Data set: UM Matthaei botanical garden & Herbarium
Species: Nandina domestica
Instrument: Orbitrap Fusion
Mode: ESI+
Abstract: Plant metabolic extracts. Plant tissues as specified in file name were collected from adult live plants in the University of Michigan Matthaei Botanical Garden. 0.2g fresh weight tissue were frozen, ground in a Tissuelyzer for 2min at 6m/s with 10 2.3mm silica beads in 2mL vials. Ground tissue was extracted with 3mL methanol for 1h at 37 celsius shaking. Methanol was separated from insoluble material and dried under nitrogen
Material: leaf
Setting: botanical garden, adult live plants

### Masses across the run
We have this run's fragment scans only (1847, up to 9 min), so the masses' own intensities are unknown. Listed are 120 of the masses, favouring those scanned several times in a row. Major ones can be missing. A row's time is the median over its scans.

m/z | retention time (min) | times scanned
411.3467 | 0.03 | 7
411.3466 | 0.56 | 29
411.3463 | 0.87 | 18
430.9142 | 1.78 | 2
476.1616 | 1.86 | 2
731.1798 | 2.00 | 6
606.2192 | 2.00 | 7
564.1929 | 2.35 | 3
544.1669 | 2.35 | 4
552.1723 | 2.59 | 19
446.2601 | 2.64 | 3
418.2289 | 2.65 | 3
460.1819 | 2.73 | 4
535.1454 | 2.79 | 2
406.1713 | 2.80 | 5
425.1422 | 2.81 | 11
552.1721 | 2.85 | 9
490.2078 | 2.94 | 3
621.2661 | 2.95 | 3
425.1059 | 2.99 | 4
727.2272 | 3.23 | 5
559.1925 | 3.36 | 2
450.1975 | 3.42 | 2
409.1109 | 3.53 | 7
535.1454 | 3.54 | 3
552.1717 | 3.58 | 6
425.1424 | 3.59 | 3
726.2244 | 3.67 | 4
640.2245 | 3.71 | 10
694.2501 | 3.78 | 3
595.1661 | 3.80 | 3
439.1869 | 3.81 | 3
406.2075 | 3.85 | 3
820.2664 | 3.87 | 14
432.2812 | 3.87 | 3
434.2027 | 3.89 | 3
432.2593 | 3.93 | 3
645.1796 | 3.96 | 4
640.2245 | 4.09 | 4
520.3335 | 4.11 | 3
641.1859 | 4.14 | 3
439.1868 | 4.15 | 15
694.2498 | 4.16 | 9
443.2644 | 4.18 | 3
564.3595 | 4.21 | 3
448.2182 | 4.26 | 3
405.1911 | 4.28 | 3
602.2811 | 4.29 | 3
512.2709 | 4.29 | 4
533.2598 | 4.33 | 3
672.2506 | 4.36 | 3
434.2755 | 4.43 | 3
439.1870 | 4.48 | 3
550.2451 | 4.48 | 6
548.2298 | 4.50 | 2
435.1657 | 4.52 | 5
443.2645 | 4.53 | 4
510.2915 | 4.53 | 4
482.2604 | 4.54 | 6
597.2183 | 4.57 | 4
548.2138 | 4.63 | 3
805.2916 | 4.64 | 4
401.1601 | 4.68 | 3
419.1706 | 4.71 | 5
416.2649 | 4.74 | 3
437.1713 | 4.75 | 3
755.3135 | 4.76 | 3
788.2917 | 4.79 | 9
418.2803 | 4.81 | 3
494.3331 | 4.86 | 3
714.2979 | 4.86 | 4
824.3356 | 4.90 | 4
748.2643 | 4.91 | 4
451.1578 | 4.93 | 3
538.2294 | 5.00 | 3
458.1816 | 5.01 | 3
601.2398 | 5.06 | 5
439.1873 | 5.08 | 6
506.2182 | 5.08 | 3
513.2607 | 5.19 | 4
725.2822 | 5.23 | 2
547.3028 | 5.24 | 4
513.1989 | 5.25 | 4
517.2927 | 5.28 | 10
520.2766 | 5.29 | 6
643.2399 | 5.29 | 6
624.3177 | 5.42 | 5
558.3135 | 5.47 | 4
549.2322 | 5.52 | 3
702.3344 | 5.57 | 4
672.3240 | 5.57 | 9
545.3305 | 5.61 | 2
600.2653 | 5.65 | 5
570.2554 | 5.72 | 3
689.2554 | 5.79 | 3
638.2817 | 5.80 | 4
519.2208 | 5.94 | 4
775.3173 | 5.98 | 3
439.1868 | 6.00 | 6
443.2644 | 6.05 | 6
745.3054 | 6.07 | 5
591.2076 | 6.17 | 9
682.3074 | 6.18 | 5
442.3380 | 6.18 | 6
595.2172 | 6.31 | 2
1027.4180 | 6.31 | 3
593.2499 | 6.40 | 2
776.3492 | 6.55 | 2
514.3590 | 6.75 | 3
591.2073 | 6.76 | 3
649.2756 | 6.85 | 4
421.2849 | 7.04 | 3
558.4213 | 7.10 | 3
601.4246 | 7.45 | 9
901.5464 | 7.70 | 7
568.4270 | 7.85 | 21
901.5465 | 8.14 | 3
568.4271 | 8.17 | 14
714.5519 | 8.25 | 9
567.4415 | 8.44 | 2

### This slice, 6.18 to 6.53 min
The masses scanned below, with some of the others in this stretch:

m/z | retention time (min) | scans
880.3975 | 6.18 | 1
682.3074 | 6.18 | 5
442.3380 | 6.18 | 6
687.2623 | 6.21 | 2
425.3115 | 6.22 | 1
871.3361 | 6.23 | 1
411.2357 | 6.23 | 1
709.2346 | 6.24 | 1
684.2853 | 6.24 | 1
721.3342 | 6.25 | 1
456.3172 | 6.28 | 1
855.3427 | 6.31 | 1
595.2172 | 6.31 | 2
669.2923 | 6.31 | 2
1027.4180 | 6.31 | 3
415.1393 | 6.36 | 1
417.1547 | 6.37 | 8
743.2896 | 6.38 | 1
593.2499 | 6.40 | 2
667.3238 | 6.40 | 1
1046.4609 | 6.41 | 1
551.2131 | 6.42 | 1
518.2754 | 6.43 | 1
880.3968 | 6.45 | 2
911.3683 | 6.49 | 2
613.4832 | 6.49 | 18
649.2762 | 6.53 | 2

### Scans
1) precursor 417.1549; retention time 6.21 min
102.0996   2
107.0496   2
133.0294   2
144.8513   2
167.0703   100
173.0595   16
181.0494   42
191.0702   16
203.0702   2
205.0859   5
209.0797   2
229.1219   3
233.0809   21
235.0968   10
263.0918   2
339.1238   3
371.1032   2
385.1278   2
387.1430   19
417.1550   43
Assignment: The ion is C22H25O8+.
Fragment ions:
417.1550: C22H25O8+ (precursor)
387.1430: C21H23O7+ (CH2O lost)
235.0968: C13H15O4+
233.0809: C13H13O4+
205.0859: C12H13O3+
191.0702: C11H11O3+
181.0494: C9H9O4+
173.0595: C11H9O2+
167.0703: C9H11O3+

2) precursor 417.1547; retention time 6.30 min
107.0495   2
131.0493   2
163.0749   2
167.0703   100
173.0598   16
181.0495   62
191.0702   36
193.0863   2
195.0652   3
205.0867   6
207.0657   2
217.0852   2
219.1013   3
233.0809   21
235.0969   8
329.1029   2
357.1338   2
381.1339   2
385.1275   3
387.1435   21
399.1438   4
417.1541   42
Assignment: The ion is C22H25O8+.
Fragment ions:
417.1541: C22H25O8+ (precursor)
387.1435: C21H23O7+ (CH2O lost)
235.0969: C13H15O4+
233.0809: C13H13O4+
205.0867: C12H13O3+
191.0702: C11H11O3+
181.0495: C9H9O4+
173.0598: C11H9O2+
167.0703: C9H11O3+

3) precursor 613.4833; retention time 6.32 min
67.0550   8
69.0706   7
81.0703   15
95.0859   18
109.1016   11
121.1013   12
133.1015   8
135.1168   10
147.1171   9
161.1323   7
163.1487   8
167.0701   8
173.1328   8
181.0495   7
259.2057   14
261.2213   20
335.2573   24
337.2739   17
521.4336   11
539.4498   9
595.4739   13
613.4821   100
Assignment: The ion is C39H65O5+.
Fragment ions:
613.4821: C39H65O5+ (precursor)
595.4739: C39H63O4+ (H2O lost)
521.4336: C36H57O2+ (C3H8O3 lost)
337.2739: C21H37O3+
335.2573: C21H35O3+
261.2213: C18H29O+
259.2057: C18H27O+
181.0495: C9H9O4+
173.1328: C13H17+
167.0701: C9H11O3+
163.1487: C12H19+
161.1323: C12H17+
147.1171: C11H15+
135.1168: C10H15+
133.1015: C10H13+
121.1013: C9H13+
109.1016: C8H13+
95.0859: C7H11+
81.0703: C6H9+
69.0706: C5H9+
67.0550: C5H7+

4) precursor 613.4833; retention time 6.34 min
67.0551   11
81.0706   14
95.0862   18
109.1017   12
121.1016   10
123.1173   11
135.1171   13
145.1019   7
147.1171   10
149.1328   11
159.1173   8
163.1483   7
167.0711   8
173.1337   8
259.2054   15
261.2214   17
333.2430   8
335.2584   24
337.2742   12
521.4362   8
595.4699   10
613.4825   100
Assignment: The ion is C39H65O5+.
Fragment ions:
613.4825: C39H65O5+ (precursor)
595.4699: C39H63O4+ (H2O lost)
521.4362: C36H57O2+ (C3H8O3 lost)
337.2742: C21H37O3+
335.2584: C21H35O3+
333.2430: C21H33O3+
261.2214: C18H29O+
259.2054: C18H27O+
173.1337: C13H17+
167.0711: C9H11O3+
163.1483: C12H19+
159.1173: C12H15+
149.1328: C11H17+
147.1171: C11H15+
145.1019: C11H13+
135.1171: C10H15+
123.1173: C9H15+
121.1016: C9H13+
109.1017: C8H13+
95.0862: C7H11+
81.0706: C6H9+
67.0551: C5H7+

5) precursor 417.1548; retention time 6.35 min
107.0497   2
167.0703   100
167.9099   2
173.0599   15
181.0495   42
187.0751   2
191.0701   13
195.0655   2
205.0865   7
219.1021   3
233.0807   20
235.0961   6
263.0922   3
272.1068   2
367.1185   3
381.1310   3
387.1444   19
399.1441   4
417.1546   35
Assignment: The ion is C22H25O8+.
Fragment ions:
417.1546: C22H25O8+ (precursor)
387.1444: C21H23O7+ (CH2O lost)
235.0961: C13H15O4+
233.0807: C13H13O4+
205.0865: C12H13O3+
191.0701: C11H11O3+
181.0495: C9H9O4+
173.0599: C11H9O2+
167.0703: C9H11O3+

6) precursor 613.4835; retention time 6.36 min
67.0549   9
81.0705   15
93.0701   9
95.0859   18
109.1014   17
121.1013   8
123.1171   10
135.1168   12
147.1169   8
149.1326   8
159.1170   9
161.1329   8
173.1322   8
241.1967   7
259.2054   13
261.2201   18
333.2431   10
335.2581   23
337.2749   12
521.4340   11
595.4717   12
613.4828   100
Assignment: Ion C39H65O5+, likely [M+H]+ of C39H64O5; structure open.
Fragment ions:
613.4828: C39H65O5+ (precursor)
595.4717: C39H63O4+ (H2O lost)
521.4340: C36H57O2+ (C3H8O3 lost)
337.2749: C21H37O3+
335.2581: C21H35O3+
333.2431: C21H33O3+
259.2054: C18H27O+
173.1322: C13H17+
161.1329: C12H17+
159.1170: C12H15+
149.1326: C11H17+
147.1169: C11H15+
135.1168: C10H15+
123.1171: C9H15+
121.1013: C9H13+
109.1014: C8H13+
95.0859: C7H11+
93.0701: C7H9+
81.0705: C6H9+
67.0549: C5H7+

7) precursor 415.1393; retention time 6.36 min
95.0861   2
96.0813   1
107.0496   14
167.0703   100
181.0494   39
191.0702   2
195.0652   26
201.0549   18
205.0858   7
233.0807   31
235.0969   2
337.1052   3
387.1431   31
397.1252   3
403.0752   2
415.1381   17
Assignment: The ion is C22H23O8+.
Fragment ions:
415.1381: C22H23O8+ (precursor)
387.1431: C21H23O7+ (CO lost)
233.0807: C13H13O4+
205.0858: C12H13O3+
201.0549: C12H9O3+
195.0652: C10H11O4+
181.0494: C9H9O4+
167.0703: C9H11O3+
107.0496: C7H7O+

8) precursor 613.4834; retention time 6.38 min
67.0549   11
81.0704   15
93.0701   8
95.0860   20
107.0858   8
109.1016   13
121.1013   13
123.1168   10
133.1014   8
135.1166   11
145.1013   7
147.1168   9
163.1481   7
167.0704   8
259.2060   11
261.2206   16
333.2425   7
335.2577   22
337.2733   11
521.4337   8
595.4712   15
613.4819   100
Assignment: The ion is C39H65O5+.
Fragment ions:
613.4819: C39H65O5+ (precursor)
595.4712: C39H63O4+ (H2O lost)
521.4337: C36H57O2+ (C3H8O3 lost)
337.2733: C21H37O3+
335.2577: C21H35O3+
333.2425: C21H33O3+
261.2206: C18H29O+
259.2060: C18H27O+
167.0704: C9H11O3+
163.1481: C12H19+
147.1168: C11H15+
145.1013: C11H13+
135.1166: C10H15+
133.1014: C10H13+
123.1168: C9H15+
121.1013: C9H13+
109.1016: C8H13+
107.0858: C8H11+
95.0860: C7H11+
93.0701: C7H9+
81.0704: C6H9+
67.0549: C5H7+

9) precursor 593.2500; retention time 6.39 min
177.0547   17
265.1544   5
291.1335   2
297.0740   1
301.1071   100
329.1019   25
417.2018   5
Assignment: Ion C32H37N2O9+, likely [M+H]+ of C32H36N2O9; structure open.
Possible structures for C32H36N2O9 [M+H]+ (probability):
COc1cc(C=CC(=O)NCCCCNC(=O)C(=Cc2ccc(O)c(OC)c2)c2cc(OC)c(O)c(OC)c2)ccc1O (in silico), p=0.20
none of these, p=0.80
Fragment ions:
417.2018: C22H29N2O6+
329.1019: C18H17O6+
301.1071: C17H17O5+
265.1544: C14H21N2O3+
177.0547: C10H9O3+

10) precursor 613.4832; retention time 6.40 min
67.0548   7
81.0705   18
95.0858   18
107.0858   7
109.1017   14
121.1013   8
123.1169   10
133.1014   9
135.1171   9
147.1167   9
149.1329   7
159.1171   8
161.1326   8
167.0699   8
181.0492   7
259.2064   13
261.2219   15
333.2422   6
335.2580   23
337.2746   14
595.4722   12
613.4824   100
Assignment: The ion is C39H65O5+.
Fragment ions:
613.4824: C39H65O5+ (precursor)
595.4722: C39H63O4+ (H2O lost)
337.2746: C21H37O3+
335.2580: C21H35O3+
333.2422: C21H33O3+
261.2219: C18H29O+
259.2064: C18H27O+
181.0492: C9H9O4+
167.0699: C9H11O3+
161.1326: C12H17+
159.1171: C12H15+
149.1329: C11H17+
147.1167: C11H15+
135.1171: C10H15+
133.1014: C10H13+
123.1169: C9H15+
121.1013: C9H13+
109.1017: C8H13+
107.0858: C8H11+
95.0858: C7H11+
81.0705: C6H9+
67.0548: C5H7+

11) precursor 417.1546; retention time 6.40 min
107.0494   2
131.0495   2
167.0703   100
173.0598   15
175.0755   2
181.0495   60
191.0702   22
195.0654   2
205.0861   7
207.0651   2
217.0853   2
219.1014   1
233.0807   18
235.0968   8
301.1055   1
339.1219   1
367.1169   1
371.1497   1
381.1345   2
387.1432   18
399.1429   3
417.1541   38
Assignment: The ion is C22H25O8+. Likely class: Furanoid lignans.
Fragment ions:
417.1541: C22H25O8+ (precursor)
387.1432: C21H23O7+ (CH2O lost)
235.0968: C13H15O4+
233.0807: C13H13O4+
205.0861: C12H13O3+
191.0702: C11H11O3+
181.0495: C9H9O4+
173.0598: C11H9O2+
167.0703: C9H11O3+

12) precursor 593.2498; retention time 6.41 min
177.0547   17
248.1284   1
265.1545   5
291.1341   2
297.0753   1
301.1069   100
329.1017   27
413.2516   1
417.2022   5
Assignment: Ion C32H37N2O9+, likely [M+H]+ of C32H36N2O9; structure open. Likely class: Stilbenes.
Possible structures for C32H36N2O9 [M+H]+ (probability):
COc1cc(C=CC(=O)NCCCCNC(=O)C(=Cc2ccc(O)c(OC)c2)c2cc(OC)c(O)c(OC)c2)ccc1O (in silico), p=0.20
none of these, p=0.80
Fragment ions:
417.2022: C22H29N2O6+
329.1017: C18H17O6+
301.1069: C17H17O5+
265.1545: C14H21N2O3+
177.0547: C10H9O3+

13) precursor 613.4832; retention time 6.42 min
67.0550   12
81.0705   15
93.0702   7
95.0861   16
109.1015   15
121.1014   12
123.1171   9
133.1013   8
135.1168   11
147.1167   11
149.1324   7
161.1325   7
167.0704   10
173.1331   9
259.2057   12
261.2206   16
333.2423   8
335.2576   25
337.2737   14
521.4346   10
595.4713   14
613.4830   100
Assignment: The ion is C39H65O5+.
Fragment ions:
613.4830: C39H65O5+ (precursor)
595.4713: C39H63O4+ (H2O lost)
521.4346: C36H57O2+ (C3H8O3 lost)
337.2737: C21H37O3+
335.2576: C21H35O3+
333.2423: C21H33O3+
261.2206: C18H29O+
259.2057: C18H27O+
173.1331: C13H17+
167.0704: C9H11O3+
161.1325: C12H17+
149.1324: C11H17+
147.1167: C11H15+
135.1168: C10H15+
133.1013: C10H13+
123.1171: C9H15+
121.1014: C9H13+
109.1015: C8H13+
95.0861: C7H11+
93.0702: C7H9+
81.0705: C6H9+
67.0550: C5H7+

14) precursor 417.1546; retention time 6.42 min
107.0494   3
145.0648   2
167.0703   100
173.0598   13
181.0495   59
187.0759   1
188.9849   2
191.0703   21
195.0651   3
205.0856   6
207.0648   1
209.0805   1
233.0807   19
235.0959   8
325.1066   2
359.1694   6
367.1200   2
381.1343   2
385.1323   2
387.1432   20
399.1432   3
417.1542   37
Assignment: The ion is C22H25O8+.
Fragment ions:
417.1542: C22H25O8+ (precursor)
387.1432: C21H23O7+ (CH2O lost)
235.0959: C13H15O4+
233.0807: C13H13O4+
205.0856: C12H13O3+
191.0703: C11H11O3+
181.0495: C9H9O4+
173.0598: C11H9O2+
167.0703: C9H11O3+

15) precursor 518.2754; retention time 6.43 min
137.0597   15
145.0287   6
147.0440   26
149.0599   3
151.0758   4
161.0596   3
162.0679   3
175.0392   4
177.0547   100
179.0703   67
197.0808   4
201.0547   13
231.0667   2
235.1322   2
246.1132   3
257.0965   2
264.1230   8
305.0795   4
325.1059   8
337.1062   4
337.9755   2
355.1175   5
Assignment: Ion formula probably C28H40NO8+.
Fragment ions:
264.1230: C14H18NO4+
201.0547: C12H9O3+
197.0808: C10H13O4+
179.0703: C10H11O3+
177.0547: C10H9O3+
175.0392: C10H7O3+
147.0440: C9H7O2+
145.0287: C9H5O2+
137.0597: C8H9O2+

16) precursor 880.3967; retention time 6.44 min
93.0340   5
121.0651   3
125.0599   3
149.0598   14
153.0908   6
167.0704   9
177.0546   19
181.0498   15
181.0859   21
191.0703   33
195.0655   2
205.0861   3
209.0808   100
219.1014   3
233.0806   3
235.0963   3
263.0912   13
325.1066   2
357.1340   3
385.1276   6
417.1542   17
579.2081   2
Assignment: Ion formula probably C43H62NO18+.
Fragment ions:
417.1542: C22H25O8+
385.1276: C21H21O7+
263.0912: C14H15O5+
209.0808: C11H13O4+
191.0703: C11H11O3+
181.0859: C10H13O3+
181.0498: C9H9O4+
177.0546: C10H9O3+
167.0704: C9H11O3+
153.0908: C9H13O2+
149.0598: C9H9O2+
93.0340: C6H5O+

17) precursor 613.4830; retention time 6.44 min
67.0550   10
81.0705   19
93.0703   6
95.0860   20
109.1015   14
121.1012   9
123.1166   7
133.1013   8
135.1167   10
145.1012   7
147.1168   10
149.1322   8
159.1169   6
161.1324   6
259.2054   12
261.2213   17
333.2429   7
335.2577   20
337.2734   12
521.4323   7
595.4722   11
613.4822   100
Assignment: The ion is C39H65O5+.
Fragment ions:
613.4822: C39H65O5+ (precursor)
595.4722: C39H63O4+ (H2O lost)
337.2734: C21H37O3+
335.2577: C21H35O3+
333.2429: C21H33O3+
261.2213: C18H29O+
259.2054: C18H27O+
161.1324: C12H17+
159.1169: C12H15+
149.1322: C11H17+
147.1168: C11H15+
145.1012: C11H13+
135.1167: C10H15+
133.1013: C10H13+
123.1166: C9H15+
121.1012: C9H13+
109.1015: C8H13+
95.0860: C7H11+
93.0703: C7H9+
81.0705: C6H9+
67.0550: C5H7+

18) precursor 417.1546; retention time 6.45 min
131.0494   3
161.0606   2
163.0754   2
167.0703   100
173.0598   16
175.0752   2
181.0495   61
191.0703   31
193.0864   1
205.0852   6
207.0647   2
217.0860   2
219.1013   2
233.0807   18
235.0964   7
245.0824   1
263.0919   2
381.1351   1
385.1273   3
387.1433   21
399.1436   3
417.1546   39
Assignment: The ion is C22H25O8+.
Fragment ions:
417.1546: C22H25O8+ (precursor)
387.1433: C21H23O7+ (CH2O lost)
235.0964: C13H15O4+
233.0807: C13H13O4+
205.0852: C12H13O3+
191.0703: C11H11O3+
181.0495: C9H9O4+
173.0598: C11H9O2+
167.0703: C9H11O3+

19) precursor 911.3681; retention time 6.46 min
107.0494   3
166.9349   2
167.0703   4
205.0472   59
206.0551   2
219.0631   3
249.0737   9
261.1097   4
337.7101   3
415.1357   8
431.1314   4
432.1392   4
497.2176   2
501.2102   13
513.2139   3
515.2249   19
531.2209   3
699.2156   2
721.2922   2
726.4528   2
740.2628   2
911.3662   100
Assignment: Ion formula probably C46H56N4NaO14+. This ion alone may not settle the call.
Fragment ions:
911.3662: C46H56N4NaO14+ (precursor)
219.0631: C10H12NaO4+
205.0472: C9H10NaO4+
167.0703: C9H11O3+
107.0494: C7H7O+

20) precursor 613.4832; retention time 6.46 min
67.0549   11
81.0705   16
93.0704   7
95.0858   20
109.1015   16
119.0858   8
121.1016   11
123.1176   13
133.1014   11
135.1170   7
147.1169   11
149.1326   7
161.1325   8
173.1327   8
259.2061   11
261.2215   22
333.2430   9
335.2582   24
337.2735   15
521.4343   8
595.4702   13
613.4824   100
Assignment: The ion is C39H65O5+.
Fragment ions:
613.4824: C39H65O5+ (precursor)
595.4702: C39H63O4+ (H2O lost)
521.4343: C36H57O2+ (C3H8O3 lost)
337.2735: C21H37O3+
335.2582: C21H35O3+
333.2430: C21H33O3+
261.2215: C18H29O+
259.2061: C18H27O+
173.1327: C13H17+
161.1325: C12H17+
149.1326: C11H17+
147.1169: C11H15+
135.1170: C10H15+
133.1014: C10H13+
123.1176: C9H15+
121.1016: C9H13+
119.0858: C9H11+
109.1015: C8H13+
95.0858: C7H11+
93.0704: C7H9+
81.0705: C6H9+
67.0549: C5H7+

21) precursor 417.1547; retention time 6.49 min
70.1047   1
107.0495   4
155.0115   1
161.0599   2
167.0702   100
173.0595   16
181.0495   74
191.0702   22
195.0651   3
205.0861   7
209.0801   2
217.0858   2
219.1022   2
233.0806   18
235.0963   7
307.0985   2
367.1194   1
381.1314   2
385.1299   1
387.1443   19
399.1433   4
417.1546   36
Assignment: The ion is C22H25O8+.
Fragment ions:
417.1546: C22H25O8+ (precursor)
387.1443: C21H23O7+ (CH2O lost)
235.0963: C13H15O4+
233.0806: C13H13O4+
205.0861: C12H13O3+
191.0702: C11H11O3+
181.0495: C9H9O4+
173.0595: C11H9O2+
167.0702: C9H11O3+

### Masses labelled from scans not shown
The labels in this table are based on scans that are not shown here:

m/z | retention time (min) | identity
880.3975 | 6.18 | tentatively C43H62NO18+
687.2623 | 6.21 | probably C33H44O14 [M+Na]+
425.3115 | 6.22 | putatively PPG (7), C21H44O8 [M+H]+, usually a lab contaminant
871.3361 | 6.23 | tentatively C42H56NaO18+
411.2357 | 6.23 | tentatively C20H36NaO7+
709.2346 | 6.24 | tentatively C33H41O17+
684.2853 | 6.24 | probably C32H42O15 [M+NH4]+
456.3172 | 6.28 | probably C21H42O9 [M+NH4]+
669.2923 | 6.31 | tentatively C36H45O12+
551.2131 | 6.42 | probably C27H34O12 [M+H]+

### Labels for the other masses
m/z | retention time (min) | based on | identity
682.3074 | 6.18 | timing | probably [M+NH4]+ of the molecule that gives 687.2623 (C33H44O14)
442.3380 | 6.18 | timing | probably [M+NH4]+ of the molecule that gives 425.3115 (putatively PPG (7)), usually a lab contaminant
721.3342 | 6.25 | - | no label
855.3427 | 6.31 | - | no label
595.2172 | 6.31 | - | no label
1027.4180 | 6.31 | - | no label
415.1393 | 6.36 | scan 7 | C22H23O8+
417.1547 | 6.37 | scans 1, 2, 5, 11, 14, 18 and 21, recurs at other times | C22H25O8+ (perhaps background, or a peak's tail)
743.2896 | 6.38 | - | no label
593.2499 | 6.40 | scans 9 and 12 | probably C32H36N2O9 [M+H]+
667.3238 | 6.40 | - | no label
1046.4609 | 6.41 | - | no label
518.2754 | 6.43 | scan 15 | tentatively C28H40NO8+
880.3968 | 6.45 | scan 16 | tentatively C43H62NO18+
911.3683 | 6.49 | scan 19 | tentatively C46H56N4NaO14+
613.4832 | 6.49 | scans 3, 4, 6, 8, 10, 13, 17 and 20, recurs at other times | probably C39H64O5 [M+H]+ (perhaps background, or a peak's tail)
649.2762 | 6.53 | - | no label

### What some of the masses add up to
- At 6.21 min, 2 masses probably come from one molecule, C33H44O14: 687.2623 [M+Na]+ and 682.3074 [M+NH4]+.
- At 6.22 min, 2 masses probably come from one molecule, putatively PPG (7) (C21H44O8), usually a lab contaminant: 425.3115 [M+H]+ and 442.3380 [M+NH4]+.